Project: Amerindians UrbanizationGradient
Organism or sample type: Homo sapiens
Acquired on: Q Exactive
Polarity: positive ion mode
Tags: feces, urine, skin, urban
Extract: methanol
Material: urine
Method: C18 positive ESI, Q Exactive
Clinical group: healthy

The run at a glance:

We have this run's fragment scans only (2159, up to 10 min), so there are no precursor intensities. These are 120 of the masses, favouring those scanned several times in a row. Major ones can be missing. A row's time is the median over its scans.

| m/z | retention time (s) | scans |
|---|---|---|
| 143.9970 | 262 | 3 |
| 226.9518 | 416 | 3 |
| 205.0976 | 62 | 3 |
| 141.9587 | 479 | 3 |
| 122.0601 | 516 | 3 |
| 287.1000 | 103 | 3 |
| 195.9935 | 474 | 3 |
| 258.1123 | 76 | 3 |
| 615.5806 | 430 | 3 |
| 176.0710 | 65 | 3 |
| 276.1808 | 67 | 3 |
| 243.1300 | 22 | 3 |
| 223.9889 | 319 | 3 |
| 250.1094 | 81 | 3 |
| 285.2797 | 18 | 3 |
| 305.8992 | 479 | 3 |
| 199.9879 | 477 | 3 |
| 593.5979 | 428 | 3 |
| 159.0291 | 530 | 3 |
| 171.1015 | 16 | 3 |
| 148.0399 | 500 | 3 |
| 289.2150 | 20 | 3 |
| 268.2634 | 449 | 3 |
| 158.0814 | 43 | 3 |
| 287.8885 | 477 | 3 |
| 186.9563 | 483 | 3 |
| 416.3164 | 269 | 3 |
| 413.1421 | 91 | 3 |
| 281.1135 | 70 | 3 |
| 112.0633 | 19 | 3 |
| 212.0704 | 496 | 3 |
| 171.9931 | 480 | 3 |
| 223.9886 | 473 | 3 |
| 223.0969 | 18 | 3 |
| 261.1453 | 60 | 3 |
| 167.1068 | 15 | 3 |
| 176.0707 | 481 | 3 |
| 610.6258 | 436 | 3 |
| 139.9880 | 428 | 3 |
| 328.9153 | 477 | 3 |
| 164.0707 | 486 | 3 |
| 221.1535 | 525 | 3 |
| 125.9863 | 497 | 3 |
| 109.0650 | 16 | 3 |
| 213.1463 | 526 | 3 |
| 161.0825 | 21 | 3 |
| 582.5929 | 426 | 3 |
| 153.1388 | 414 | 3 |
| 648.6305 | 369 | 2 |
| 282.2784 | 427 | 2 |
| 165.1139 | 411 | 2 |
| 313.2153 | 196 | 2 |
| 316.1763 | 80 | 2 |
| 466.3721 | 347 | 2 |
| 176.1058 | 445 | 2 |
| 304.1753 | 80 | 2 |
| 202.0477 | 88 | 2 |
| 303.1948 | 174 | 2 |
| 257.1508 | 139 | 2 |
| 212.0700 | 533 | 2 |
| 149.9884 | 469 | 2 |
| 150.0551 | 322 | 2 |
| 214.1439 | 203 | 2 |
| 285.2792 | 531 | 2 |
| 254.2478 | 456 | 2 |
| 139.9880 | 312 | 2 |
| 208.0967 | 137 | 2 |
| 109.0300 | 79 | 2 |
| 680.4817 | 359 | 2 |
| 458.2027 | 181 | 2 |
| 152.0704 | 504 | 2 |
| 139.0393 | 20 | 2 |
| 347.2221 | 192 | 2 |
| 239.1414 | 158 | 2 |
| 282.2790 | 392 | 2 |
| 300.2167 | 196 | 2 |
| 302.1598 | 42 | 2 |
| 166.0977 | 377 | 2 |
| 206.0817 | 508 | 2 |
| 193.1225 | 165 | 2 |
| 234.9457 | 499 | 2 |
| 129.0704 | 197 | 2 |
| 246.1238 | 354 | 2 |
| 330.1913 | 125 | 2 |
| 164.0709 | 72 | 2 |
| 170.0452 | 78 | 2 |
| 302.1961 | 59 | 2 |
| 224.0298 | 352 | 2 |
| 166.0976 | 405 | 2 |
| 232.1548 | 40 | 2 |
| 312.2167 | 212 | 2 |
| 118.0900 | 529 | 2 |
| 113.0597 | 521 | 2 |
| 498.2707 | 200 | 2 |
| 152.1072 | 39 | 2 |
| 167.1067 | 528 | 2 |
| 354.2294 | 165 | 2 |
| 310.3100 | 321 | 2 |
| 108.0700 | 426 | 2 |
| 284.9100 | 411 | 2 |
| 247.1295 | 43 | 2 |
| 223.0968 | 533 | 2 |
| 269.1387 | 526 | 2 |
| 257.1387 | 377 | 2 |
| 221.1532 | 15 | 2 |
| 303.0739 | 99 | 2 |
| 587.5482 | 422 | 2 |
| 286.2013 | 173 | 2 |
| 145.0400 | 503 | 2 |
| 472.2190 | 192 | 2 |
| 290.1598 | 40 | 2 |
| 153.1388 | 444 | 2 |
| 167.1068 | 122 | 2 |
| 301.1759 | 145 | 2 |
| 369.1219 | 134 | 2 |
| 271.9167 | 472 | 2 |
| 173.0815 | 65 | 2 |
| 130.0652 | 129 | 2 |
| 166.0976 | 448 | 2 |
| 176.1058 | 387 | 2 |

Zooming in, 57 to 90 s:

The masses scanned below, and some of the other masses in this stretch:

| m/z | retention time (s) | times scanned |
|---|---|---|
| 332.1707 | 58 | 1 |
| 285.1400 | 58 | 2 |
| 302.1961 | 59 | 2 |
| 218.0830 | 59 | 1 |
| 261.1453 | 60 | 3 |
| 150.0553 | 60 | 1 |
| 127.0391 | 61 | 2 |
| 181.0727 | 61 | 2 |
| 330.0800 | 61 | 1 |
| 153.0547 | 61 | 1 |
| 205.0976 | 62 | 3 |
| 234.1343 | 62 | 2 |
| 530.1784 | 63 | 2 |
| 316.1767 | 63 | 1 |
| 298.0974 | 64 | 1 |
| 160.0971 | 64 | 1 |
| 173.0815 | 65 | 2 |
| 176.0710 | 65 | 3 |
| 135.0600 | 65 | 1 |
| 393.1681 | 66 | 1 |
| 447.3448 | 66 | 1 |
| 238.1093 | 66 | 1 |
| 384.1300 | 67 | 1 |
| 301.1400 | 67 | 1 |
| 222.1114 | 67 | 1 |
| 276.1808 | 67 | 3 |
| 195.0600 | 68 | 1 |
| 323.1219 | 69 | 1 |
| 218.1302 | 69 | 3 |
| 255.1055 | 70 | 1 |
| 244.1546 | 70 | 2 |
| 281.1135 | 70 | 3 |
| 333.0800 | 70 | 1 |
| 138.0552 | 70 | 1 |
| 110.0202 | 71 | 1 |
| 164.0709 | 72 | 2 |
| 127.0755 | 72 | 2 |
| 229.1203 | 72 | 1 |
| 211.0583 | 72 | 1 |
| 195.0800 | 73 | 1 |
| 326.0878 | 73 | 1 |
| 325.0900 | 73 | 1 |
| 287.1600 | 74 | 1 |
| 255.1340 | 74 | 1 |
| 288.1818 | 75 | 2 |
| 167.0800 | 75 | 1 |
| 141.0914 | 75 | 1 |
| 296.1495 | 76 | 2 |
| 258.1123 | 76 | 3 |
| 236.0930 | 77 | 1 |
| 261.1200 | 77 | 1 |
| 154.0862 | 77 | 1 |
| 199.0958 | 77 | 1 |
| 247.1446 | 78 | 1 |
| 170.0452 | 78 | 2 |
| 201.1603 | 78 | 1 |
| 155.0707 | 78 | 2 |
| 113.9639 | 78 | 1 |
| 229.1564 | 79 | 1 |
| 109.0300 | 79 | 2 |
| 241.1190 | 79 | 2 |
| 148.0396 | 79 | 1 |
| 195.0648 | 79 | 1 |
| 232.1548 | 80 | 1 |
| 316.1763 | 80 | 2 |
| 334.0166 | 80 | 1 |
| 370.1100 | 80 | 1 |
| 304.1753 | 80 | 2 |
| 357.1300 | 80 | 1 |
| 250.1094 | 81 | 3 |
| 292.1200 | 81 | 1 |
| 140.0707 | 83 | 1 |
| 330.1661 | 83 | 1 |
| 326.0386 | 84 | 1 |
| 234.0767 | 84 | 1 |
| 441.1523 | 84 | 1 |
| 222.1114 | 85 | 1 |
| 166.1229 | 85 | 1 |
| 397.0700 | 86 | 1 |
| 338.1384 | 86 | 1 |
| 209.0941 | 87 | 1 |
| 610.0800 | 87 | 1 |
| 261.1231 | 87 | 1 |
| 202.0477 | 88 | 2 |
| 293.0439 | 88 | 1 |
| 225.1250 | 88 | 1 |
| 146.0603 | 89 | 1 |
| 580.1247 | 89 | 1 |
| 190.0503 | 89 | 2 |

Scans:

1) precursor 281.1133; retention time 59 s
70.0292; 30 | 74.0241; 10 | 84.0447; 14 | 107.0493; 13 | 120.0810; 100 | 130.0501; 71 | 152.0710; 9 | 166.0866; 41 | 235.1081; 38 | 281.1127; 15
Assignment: [M+H]+ of C13H16N2O5; best candidate, uncertain: beta-aspartyl-phenylalanine, NC(CC(=O)NC(Cc1ccccc1)C(=O)O)C(=O)O. (p = 0.58).
Assigned peaks:
  281.1127: C13H17N2O5+ (precursor)
  235.1081: C12H15N2O3+
  166.0866: C9H12NO2+
  152.0710: C8H10NO2+
  130.0501: C5H8NO3+
  120.0810: C8H10N+
  107.0493: C7H7O+
  84.0447: C4H6NO+
  74.0241: C2H4NO2+
  70.0292: C3H4NO+
Ranked candidates for C13H16N2O5 [M+H]+:
  beta-aspartyl-phenylalanine, NC(CC(=O)NC(Cc1ccccc1)C(=O)O)C(=O)O (0.58)
  Asp-Phe, NC(CC(=O)O)C(=O)NC(Cc1ccccc1)C(=O)O (0.05)
  something else (0.37)

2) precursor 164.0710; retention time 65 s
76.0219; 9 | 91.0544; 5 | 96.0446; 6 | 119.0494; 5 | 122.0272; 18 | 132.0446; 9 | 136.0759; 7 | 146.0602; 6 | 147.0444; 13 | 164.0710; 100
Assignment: Composition C9H10NO2+; not identified further. (p = 0.98).
Assigned peaks:
  164.0710: C9H10NO2+ (precursor)
  147.0444: C9H7O2+
  146.0602: C9H8NO+
  136.0759: C8H10NO+
  132.0446: C8H6NO+
  119.0494: C8H7O+
  96.0446: C5H6NO+
  91.0544: C7H7+

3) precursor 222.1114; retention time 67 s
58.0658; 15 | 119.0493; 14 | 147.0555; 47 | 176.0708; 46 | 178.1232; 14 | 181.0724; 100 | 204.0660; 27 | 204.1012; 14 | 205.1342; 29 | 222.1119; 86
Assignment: Best ion formula, uncertain: C12H16NO3+. This scan alone may not settle the call.

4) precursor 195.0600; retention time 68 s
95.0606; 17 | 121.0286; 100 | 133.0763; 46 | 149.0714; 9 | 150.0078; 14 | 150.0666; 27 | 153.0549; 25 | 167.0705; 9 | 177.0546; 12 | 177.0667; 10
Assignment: Small ions: 133.0763 C8H9N2+, 95.0606 C5H7N2+.

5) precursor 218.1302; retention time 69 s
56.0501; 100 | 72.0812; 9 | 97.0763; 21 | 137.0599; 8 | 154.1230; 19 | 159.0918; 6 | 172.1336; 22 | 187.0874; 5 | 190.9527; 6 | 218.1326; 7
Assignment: [M+H]+ of C12H15N3O, probably Noramidopyrine, CNc1c(C)n(C)n(-c2ccccc2)c1=O. (p = 0.77).
Assigned peaks:
  187.0874: C11H11N2O+
  159.0918: C10H11N2+
  97.0763: C5H9N2+
  72.0812: C4H10N+
  56.0501: C3H6N+
Ranked candidates for C12H15N3O [M+H]+:
  Noramidopyrine, CNc1c(C)n(C)n(-c2ccccc2)c1=O (0.77)
  something else (0.23)

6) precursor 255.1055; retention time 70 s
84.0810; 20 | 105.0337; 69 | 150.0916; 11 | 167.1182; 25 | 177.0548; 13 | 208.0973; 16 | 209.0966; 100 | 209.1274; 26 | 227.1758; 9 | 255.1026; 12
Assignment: No annotation.

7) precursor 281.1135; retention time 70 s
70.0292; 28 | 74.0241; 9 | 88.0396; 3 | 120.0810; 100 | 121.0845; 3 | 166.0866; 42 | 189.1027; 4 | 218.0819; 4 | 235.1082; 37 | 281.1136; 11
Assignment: [M+H]+ of C13H16N2O5; best candidate, uncertain: beta-aspartyl-phenylalanine, NC(CC(=O)NC(Cc1ccccc1)C(=O)O)C(=O)O. (p = 0.62).
Assigned peaks:
  281.1136: C13H17N2O5+ (precursor)
  235.1082: C12H15N2O3+
  189.1027: C11H13N2O+
  166.0866: C9H12NO2+
  120.0810: C8H10N+
  74.0241: C2H4NO2+
  70.0292: C3H4NO+
Ranked candidates for C13H16N2O5 [M+H]+:
  beta-aspartyl-phenylalanine, NC(CC(=O)NC(Cc1ccccc1)C(=O)O)C(=O)O (0.62)
  Asp-Phe, NC(CC(=O)O)C(=O)NC(Cc1ccccc1)C(=O)O (0.05)
  something else (0.33)

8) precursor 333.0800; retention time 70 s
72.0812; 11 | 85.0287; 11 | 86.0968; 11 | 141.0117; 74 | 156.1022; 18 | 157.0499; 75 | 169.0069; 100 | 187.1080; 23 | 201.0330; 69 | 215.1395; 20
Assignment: Small ions: 86.0968 C5H12N+, 85.0287 C4H5O2+, 72.0812 C4H10N+.

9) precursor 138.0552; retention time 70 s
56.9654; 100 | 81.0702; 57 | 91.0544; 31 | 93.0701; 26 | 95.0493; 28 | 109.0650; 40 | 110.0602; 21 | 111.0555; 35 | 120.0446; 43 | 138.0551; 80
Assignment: Composition C7H8NO2+; not identified further. May be an in-source fragment.

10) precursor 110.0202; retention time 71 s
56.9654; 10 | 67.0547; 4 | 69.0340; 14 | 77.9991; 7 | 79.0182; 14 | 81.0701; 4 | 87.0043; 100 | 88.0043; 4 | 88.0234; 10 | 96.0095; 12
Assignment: Not annotated.

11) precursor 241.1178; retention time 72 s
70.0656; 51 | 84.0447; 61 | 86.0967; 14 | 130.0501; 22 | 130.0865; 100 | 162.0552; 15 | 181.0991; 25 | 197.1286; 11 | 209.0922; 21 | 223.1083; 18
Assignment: Composition C11H17N2O4+; not identified further. (p = 1.00). Likely class: Carboxylic acids and derivatives.
Assigned peaks:
  223.1083: C11H15N2O3+
  209.0922: C10H13N2O3+
  197.1286: C10H17N2O2+
  162.0552: C9H8NO2+
  130.0865: C6H12NO2+
  130.0501: C5H8NO3+
  86.0967: C5H12N+
  84.0447: C4H6NO+
  70.0656: C4H8N+
Ranked candidates for C11H16N2O4 [M+H]+:
  COC(=O)C1CCCN1C(=O)C1CCC(=O)N1 (in silico) (0.13)
  something else (0.87)

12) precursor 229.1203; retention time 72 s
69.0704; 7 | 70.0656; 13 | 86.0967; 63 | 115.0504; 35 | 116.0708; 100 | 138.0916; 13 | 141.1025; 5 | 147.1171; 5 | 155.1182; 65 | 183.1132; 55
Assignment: Small ions: 147.1171 C11H15+, 138.0916 C8H12NO+, 116.0708 C5H10NO2+, 115.0504 C4H7N2O2+, 86.0967 C5H12N+, 70.0656 C4H8N+, 69.0704 C5H9+.

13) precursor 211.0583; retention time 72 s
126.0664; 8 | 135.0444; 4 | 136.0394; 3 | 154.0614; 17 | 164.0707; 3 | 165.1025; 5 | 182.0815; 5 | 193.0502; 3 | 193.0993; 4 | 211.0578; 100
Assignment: Best ion formula, uncertain: C8H12NaO5+. This scan alone may not settle the call.

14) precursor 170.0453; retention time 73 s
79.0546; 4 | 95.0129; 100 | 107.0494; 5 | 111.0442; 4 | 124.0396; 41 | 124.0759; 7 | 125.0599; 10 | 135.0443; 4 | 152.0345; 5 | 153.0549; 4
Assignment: [M+H]+ of C7H7NO4; best candidate, uncertain: N-(2-furoyl)glycine, O=C(O)CNC(=O)c1ccco1. (p = 0.58).
Assigned peaks:
  152.0345: C7H6NO3+
  124.0396: C6H6NO2+
  111.0442: C6H7O2+
  95.0129: C5H3O2+
Ranked candidates for C7H7NO4 [M+H]+:
  N-(2-furoyl)glycine, O=C(O)CNC(=O)c1ccco1 (0.58)
  something else (0.42)

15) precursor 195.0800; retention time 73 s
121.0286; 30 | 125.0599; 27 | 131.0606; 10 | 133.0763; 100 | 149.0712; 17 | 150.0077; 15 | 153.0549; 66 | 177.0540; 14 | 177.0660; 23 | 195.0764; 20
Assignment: No confident match or formula.

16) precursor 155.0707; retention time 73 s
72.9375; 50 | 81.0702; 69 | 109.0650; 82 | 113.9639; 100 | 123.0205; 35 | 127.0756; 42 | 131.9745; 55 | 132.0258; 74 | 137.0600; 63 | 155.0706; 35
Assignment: Composition C8H11O3+; not identified further.

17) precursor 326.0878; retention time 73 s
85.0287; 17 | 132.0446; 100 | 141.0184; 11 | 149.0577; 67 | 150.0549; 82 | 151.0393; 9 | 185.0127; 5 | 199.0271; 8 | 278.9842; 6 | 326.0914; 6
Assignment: Best ion formula, uncertain: C14H16NO8+. (p = 0.64).
Assigned peaks:
  326.0914: C14H16NO8+ (precursor)
  151.0393: C8H7O3+
  150.0549: C8H8NO2+
  141.0184: C6H5O4+
  132.0446: C8H6NO+
  85.0287: C4H5O2+

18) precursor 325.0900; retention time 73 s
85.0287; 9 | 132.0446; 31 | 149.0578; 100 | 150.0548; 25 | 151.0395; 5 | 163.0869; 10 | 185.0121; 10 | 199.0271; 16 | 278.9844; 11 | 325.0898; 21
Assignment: Precursor loses C6H8O6 to 149.0578. Small ions: 85.0287 C4H5O2+.

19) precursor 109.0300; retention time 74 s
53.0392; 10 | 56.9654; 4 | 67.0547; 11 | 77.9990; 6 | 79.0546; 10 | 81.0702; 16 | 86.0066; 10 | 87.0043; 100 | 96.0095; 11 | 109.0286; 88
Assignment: Small ions: 53.0392 C4H5+.

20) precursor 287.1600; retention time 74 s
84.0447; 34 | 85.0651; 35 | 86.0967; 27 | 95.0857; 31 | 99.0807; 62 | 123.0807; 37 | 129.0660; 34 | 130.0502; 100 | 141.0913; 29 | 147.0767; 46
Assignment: C13H23N2O5+; most likely C13H22N2O5 as [M+H]+. No structure assigned. (p = 0.80). Likely class: Carboxylic acids and derivatives.
Assigned peaks:
  147.0767: C5H11N2O3+
  141.0913: C8H13O2+
  130.0502: C5H8NO3+
  129.0660: C5H9N2O2+
  123.0807: C8H11O+
  99.0807: C6H11O+
  95.0857: C7H11+
  86.0967: C5H12N+
  85.0651: C5H9O+
  84.0447: C4H6NO+

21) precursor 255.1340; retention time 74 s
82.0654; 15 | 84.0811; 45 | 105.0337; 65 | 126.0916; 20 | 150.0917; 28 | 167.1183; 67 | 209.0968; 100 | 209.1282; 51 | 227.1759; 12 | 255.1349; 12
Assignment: C12H19N2O4+; most likely C12H18N2O4 as [M+H]+. No structure assigned. (p = 0.77). Likely class: Carboxylic acids and derivatives.
Assigned peaks:
  255.1349: C12H19N2O4+ (precursor)
  209.1282: C11H17N2O2+
  167.1183: C9H15N2O+
  150.0917: C9H12NO+
  126.0916: C7H12NO+
  105.0337: C7H5O+
  84.0811: C5H10N+
  82.0654: C5H8N+
Ranked candidates for C12H18N2O4 [M+H]+:
  CC#CC(=O)NCCCCC(NC(C)=O)C(=O)O (in silico) (0.12)
  2-acetamido-6-(5-oxo-2H-pyrrol-1-yl)hexanoic acid, CC(=O)NC(CCCCN1CC=CC1=O)C(=O)O (0.09)
  something else (0.79)

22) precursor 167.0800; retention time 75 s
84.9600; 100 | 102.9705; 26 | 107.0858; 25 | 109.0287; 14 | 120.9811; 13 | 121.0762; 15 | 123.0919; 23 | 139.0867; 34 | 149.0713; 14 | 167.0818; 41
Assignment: C8H11N2O2+; most likely C8H10N2O2 as [M+H]+. No structure assigned.

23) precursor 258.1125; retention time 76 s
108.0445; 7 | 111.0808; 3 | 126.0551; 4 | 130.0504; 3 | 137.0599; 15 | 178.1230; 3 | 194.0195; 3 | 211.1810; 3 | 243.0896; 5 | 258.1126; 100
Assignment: Best ion formula, uncertain: C15H16NO3+. (p = 0.63).
Assigned peaks:
  258.1126: C15H16NO3+ (precursor)
  243.0896: C14H13NO3+•
  137.0599: C8H9O2+
  130.0504: C5H8NO3+
  126.0551: C6H8NO2+
  111.0808: C7H11O+
  108.0445: C6H6NO+

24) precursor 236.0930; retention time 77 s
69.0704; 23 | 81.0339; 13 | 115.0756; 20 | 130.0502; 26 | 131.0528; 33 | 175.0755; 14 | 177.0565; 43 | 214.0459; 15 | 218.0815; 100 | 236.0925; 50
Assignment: Best ion formula, uncertain: C12H14NO4+. This scan alone may not settle the call. (p = 0.72).
Assigned peaks:
  236.0925: C12H14NO4+ (precursor)
  218.0815: C12H12NO3+
  175.0755: C11H11O2+
  130.0502: C5H8NO3+
  115.0756: C6H11O2+
  81.0339: C5H5O+
  69.0704: C5H9+

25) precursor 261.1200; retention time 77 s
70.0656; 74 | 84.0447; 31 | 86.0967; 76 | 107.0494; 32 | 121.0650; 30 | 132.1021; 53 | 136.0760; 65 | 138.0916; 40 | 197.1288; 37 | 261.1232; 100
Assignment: Tentative formulas, best first: C9H17N4O5+ 0.47. Small ions: 86.0967 C5H12N+, 84.0447 C4H6NO+, 70.0656 C4H8N+.

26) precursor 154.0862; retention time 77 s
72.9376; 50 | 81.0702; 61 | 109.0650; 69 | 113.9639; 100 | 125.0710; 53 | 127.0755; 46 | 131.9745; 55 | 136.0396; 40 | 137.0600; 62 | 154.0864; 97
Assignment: Composition C8H12NO2+; not identified further. (p = 0.96).
Assigned peaks:
  154.0864: C8H12NO2+ (precursor)
  137.0600: C8H9O2+
  127.0755: C7H11O2+
  109.0650: C7H9O+
  81.0702: C6H9+

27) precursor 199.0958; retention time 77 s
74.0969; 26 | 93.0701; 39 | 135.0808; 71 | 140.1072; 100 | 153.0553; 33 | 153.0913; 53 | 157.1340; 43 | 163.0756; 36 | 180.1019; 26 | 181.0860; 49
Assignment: Best ion formula, uncertain: C10H15O4+. May be an in-source fragment. (p = 0.73).
Assigned peaks:
  181.0860: C10H13O3+
  163.0756: C10H11O2+
  153.0913: C9H13O2+
  153.0553: C8H9O3+
  135.0808: C9H11O+
  93.0701: C7H9+

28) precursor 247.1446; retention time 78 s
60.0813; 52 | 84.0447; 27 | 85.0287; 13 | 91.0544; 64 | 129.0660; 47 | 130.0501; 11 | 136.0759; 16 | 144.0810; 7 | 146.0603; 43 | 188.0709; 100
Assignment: Composition C14H19N2O2+; not identified further. (p = 1.00).
Assigned peaks:
  188.0709: C11H10NO2+
  146.0603: C9H8NO+
  144.0810: C10H10N+
  136.0759: C8H10NO+
  129.0660: C5H9N2O2+
  91.0544: C7H7+
  85.0287: C4H5O2+
  84.0447: C4H6NO+
  60.0813: C3H10N+

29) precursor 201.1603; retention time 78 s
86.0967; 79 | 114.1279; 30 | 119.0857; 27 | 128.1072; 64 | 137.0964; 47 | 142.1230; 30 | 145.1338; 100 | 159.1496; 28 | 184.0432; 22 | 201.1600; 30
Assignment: Tentatively CCC(=O)NCCCCCNC(C)=O or a related isomer (C10H20N2O2, [M+H]+). The candidate was generated in silico. (p = 0.66).
Assigned peaks:
  201.1600: C10H21N2O2+ (precursor)
  159.1496: C8H19N2O+
  145.1338: C7H17N2O+
  142.1230: C8H16NO+
  137.0964: C9H13O+
  128.1072: C7H14NO+
  119.0857: C9H11+
  114.1279: C7H16N+
  86.0967: C5H12N+

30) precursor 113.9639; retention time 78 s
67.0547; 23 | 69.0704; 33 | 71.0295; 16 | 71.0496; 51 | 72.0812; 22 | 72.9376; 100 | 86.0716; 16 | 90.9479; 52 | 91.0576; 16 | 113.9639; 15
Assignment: Likely iron adduct ion: FeC2H4NO+. This scan alone may not settle the call. (p = 0.94)

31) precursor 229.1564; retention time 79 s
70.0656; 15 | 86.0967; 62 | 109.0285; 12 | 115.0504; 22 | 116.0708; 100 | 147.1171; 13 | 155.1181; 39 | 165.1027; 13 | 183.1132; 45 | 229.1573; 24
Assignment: C11H21N2O3+; most likely C11H20N2O3 as [M+H]+. No structure assigned. (p = 0.87).
Assigned peaks:
  229.1573: C11H21N2O3+ (precursor)
  183.1132: C9H15N2O2+
  165.1027: C9H13N2O+
  155.1181: C8H15N2O+
  116.0708: C5H10NO2+
  115.0504: C4H7N2O2+
  109.0285: C6H5O2+
  86.0967: C5H12N+
  70.0656: C4H8N+

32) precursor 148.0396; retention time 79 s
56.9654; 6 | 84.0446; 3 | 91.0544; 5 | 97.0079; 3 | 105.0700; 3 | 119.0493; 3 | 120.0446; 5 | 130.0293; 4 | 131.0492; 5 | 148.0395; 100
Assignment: C8H6NO2+; most likely C8H5NO2 as [M+H]+. No structure assigned.

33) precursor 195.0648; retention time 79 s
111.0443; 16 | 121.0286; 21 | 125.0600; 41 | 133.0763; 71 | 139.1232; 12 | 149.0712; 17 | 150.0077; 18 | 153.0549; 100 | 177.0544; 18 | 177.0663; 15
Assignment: C10H11O4+; most likely C10H10O4 as [M+H]+. No structure assigned. This scan alone may not settle the call. (p = 0.86).
Assigned peaks:
  177.0544: C10H9O3+
  153.0549: C8H9O3+
  125.0600: C7H9O2+
  121.0286: C7H5O2+
  111.0443: C6H7O2+

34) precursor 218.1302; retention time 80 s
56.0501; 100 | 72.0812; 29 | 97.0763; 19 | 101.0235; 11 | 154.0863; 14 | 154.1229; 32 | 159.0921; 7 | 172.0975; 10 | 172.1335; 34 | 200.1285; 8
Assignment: [M+H]+ of C12H15N3O, probably Noramidopyrine, CNc1c(C)n(C)n(-c2ccccc2)c1=O. (p = 0.77).
Assigned peaks:
  159.0921: C10H11N2+
  97.0763: C5H9N2+
  72.0812: C4H10N+
  56.0501: C3H6N+
Ranked candidates for C12H15N3O [M+H]+:
  Noramidopyrine, CNc1c(C)n(C)n(-c2ccccc2)c1=O (0.77)
  something else (0.23)

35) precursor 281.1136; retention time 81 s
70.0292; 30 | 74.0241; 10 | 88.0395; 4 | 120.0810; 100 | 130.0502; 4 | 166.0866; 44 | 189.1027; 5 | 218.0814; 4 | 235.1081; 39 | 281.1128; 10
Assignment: [M+H]+ of C13H16N2O5; best candidate, uncertain: beta-aspartyl-phenylalanine, NC(CC(=O)NC(Cc1ccccc1)C(=O)O)C(=O)O. (p = 0.61).
Assigned peaks:
  281.1128: C13H17N2O5+ (precursor)
  235.1081: C12H15N2O3+
  189.1027: C11H13N2O+
  166.0866: C9H12NO2+
  130.0502: C5H8NO3+
  120.0810: C8H10N+
  88.0395: C3H6NO2+
  74.0241: C2H4NO2+
  70.0292: C3H4NO+
Ranked candidates for C13H16N2O5 [M+H]+:
  beta-aspartyl-phenylalanine, NC(CC(=O)NC(Cc1ccccc1)C(=O)O)C(=O)O (0.61)
  Asp-Phe, NC(CC(=O)O)C(=O)NC(Cc1ccccc1)C(=O)O (0.05)
  something else (0.34)

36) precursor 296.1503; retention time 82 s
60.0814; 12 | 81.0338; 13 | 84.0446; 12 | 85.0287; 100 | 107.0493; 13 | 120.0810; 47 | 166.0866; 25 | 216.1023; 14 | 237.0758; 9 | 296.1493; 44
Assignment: C15H22NO5+; most likely C15H21NO5 as [M+H]+. No structure assigned. (p = 0.74).
Assigned peaks:
  296.1493: C15H22NO5+ (precursor)
  237.0758: C12H13O5+
  216.1023: C13H14NO2+
  166.0866: C9H12NO2+
  120.0810: C8H10N+
  107.0493: C7H7O+
  85.0287: C4H5O2+
  84.0446: C4H6NO+
  81.0338: C5H5O+
  60.0814: C3H10N+
Ranked candidates for C15H21NO5 [M+H]+:
  4-hydroxyphenylacetoylcarnitine, C[N+](C)(C)CC(CC(=O)[O-])OC(=O)Cc1ccc(O)cc1 (0.25)
  C[N+](C)(C)CC(CC(=O)[O-])OC(=O)Cc1cccc(O)c1 (in silico) (0.03)
  something else (0.72)

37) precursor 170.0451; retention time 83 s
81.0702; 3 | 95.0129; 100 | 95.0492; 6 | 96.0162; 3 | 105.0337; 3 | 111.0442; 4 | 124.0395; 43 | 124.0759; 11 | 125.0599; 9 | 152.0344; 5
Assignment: [M+H]+ of C7H7NO4; best candidate, uncertain: N-(2-furoyl)glycine, O=C(O)CNC(=O)c1ccco1. (p = 0.58).
Assigned peaks:
  152.0344: C7H6NO3+
  124.0395: C6H6NO2+
  111.0442: C6H7O2+
  95.0492: C6H7O+
  95.0129: C5H3O2+
Ranked candidates for C7H7NO4 [M+H]+:
  N-(2-furoyl)glycine, O=C(O)CNC(=O)c1ccco1 (0.58)
  something else (0.42)

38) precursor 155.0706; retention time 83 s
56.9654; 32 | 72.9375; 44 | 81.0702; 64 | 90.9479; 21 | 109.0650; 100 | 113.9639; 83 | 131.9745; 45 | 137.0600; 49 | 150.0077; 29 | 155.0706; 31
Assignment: C8H11O3+; most likely C8H10O3 as [M+H]+. No structure assigned. (p = 0.71).
Assigned peaks:
  155.0706: C8H11O3+ (precursor)
  137.0600: C8H9O2+
  109.0650: C7H9O+
  81.0702: C6H9+

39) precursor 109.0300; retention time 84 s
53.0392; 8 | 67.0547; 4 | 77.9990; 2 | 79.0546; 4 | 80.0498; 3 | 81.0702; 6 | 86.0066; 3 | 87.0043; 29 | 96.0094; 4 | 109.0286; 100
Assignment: Small ions: 53.0392 C4H5+.

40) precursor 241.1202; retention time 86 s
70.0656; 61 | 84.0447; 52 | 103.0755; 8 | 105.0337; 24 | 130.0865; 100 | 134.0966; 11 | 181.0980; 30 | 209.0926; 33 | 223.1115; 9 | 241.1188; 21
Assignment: Composition C11H17N2O4+; not identified further. (p = 1.00). Likely class: Carboxylic acids and derivatives.
Assigned peaks:
  241.1188: C11H17N2O4+ (precursor)
  209.0926: C10H13N2O3+
  181.0980: C9H13N2O2+
  134.0966: C9H12N+
  130.0865: C6H12NO2+
  105.0337: C7H5O+
  103.0755: C5H11O2+
  84.0447: C4H6NO+
  70.0656: C4H8N+
Ranked candidates for C11H16N2O4 [M+H]+:
  COC(=O)C1CCCN1C(=O)C1CCC(=O)N1 (in silico) (0.13)
  something else (0.87)

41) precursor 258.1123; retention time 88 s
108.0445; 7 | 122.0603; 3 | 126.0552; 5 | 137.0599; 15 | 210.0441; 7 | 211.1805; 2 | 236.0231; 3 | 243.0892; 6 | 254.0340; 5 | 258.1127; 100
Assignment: Best ion formula, uncertain: C15H16NO3+. (p = 0.63).
Assigned peaks:
  258.1127: C15H16NO3+ (precursor)
  243.0892: C14H13NO3+•
  137.0599: C8H9O2+
  126.0552: C6H8NO2+
  122.0603: C7H8NO+
  108.0445: C6H6NO+

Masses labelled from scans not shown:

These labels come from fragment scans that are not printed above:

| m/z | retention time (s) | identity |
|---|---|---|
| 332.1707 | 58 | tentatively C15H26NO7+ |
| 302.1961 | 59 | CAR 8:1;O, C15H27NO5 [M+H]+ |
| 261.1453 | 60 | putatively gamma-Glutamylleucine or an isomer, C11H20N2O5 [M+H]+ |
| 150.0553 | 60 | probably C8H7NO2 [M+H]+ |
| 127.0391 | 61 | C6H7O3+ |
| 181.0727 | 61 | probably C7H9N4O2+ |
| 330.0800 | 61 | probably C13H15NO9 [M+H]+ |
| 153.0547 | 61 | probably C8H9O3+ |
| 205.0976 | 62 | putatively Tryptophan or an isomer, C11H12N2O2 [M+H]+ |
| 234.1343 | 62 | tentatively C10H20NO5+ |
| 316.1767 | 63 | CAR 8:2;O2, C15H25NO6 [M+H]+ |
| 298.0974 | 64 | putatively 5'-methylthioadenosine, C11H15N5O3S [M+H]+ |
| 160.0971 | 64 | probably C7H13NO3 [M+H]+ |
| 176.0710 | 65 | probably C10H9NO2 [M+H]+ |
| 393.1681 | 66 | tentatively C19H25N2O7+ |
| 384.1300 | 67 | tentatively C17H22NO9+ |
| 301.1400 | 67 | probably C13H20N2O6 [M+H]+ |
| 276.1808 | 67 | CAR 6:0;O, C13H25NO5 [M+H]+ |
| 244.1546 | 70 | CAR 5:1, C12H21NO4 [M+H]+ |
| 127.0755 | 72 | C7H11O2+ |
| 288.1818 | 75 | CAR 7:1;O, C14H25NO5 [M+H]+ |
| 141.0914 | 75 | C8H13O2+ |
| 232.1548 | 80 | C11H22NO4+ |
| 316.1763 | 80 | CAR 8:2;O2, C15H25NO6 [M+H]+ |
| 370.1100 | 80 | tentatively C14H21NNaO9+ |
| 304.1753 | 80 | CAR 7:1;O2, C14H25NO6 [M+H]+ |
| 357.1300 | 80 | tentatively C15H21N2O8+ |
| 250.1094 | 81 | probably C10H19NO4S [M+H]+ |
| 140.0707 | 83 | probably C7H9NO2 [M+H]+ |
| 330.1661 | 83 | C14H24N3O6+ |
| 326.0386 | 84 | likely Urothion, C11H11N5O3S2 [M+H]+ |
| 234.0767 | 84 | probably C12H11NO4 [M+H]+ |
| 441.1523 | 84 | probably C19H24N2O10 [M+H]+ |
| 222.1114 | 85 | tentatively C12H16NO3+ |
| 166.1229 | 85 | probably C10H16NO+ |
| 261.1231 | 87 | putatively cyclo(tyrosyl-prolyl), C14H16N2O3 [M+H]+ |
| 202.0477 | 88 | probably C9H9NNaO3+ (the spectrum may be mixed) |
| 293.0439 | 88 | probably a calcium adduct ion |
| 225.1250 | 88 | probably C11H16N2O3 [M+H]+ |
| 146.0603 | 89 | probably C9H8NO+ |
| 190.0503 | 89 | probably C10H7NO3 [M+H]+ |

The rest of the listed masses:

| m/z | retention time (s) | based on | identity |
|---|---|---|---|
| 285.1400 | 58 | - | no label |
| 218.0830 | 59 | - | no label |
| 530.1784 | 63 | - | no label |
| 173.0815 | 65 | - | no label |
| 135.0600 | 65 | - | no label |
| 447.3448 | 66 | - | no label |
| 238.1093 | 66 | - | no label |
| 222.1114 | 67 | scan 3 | tentatively C12H16NO3+ |
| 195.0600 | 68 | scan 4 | no label |
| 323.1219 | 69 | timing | probably [M+Na]+ of the molecule that gives 301.1400 (C13H20N2O6) |
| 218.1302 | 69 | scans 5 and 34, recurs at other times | likely Noramidopyrine, C12H15N3O [M+H]+ (perhaps background, or a peak's tail) |
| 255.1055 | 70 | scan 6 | no label |
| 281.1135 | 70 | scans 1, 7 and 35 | tentatively beta-aspartyl-phenylalanine, C13H16N2O5 [M+H]+ |
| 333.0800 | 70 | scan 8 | no label |
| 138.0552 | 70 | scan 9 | probably C7H8NO2+ |
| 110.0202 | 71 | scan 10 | no label |
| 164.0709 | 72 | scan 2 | C9H10NO2+ |
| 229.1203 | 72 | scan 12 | no label |
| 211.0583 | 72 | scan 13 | tentatively C8H12NaO5+ |
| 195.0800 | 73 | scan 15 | no label |
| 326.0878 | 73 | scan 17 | tentatively C14H16NO8+ |
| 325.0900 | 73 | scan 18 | no label |
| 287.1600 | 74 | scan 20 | probably C13H22N2O5 [M+H]+ |
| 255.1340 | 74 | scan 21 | probably C12H18N2O4 [M+H]+ |
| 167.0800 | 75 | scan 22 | probably C8H10N2O2 [M+H]+ |
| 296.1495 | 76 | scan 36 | probably C15H21NO5 [M+H]+ |
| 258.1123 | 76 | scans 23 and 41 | tentatively C15H16NO3+ |
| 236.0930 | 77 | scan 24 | tentatively C12H14NO4+ |
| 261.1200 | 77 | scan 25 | no label |
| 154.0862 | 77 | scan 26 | C8H12NO2+ |
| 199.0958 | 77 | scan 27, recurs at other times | tentatively C10H15O4+ (perhaps background, or a peak's tail) |
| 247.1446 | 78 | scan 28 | C14H19N2O2+ |
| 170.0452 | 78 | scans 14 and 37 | tentatively N-(2-furoyl)glycine, C7H7NO4 [M+H]+ |
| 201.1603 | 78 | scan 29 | tentatively CCC(=O)NCCCCCNC(C)=O or an isomer, C10H20N2O2 [M+H]+ |
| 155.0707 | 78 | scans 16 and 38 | probably C8H10O3 [M+H]+ |
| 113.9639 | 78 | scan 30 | probably an iron adduct ion |
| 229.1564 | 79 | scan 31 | probably C11H20N2O3 [M+H]+ |
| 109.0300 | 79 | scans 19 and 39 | no label |
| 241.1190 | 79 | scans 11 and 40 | C11H17N2O4+ |
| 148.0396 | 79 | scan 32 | probably C8H5NO2 [M+H]+ |
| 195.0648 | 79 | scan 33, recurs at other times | probably C10H10O4 [M+H]+ (perhaps background, or a peak's tail) |
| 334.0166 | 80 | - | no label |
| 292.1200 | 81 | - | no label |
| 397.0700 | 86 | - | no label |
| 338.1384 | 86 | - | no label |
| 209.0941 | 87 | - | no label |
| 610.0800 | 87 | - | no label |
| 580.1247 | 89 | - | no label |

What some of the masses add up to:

- At 67 s, 2 masses probably come from one molecule, C13H20N2O6: 301.1400 [M+H]+ and 323.1219 [M+Na]+.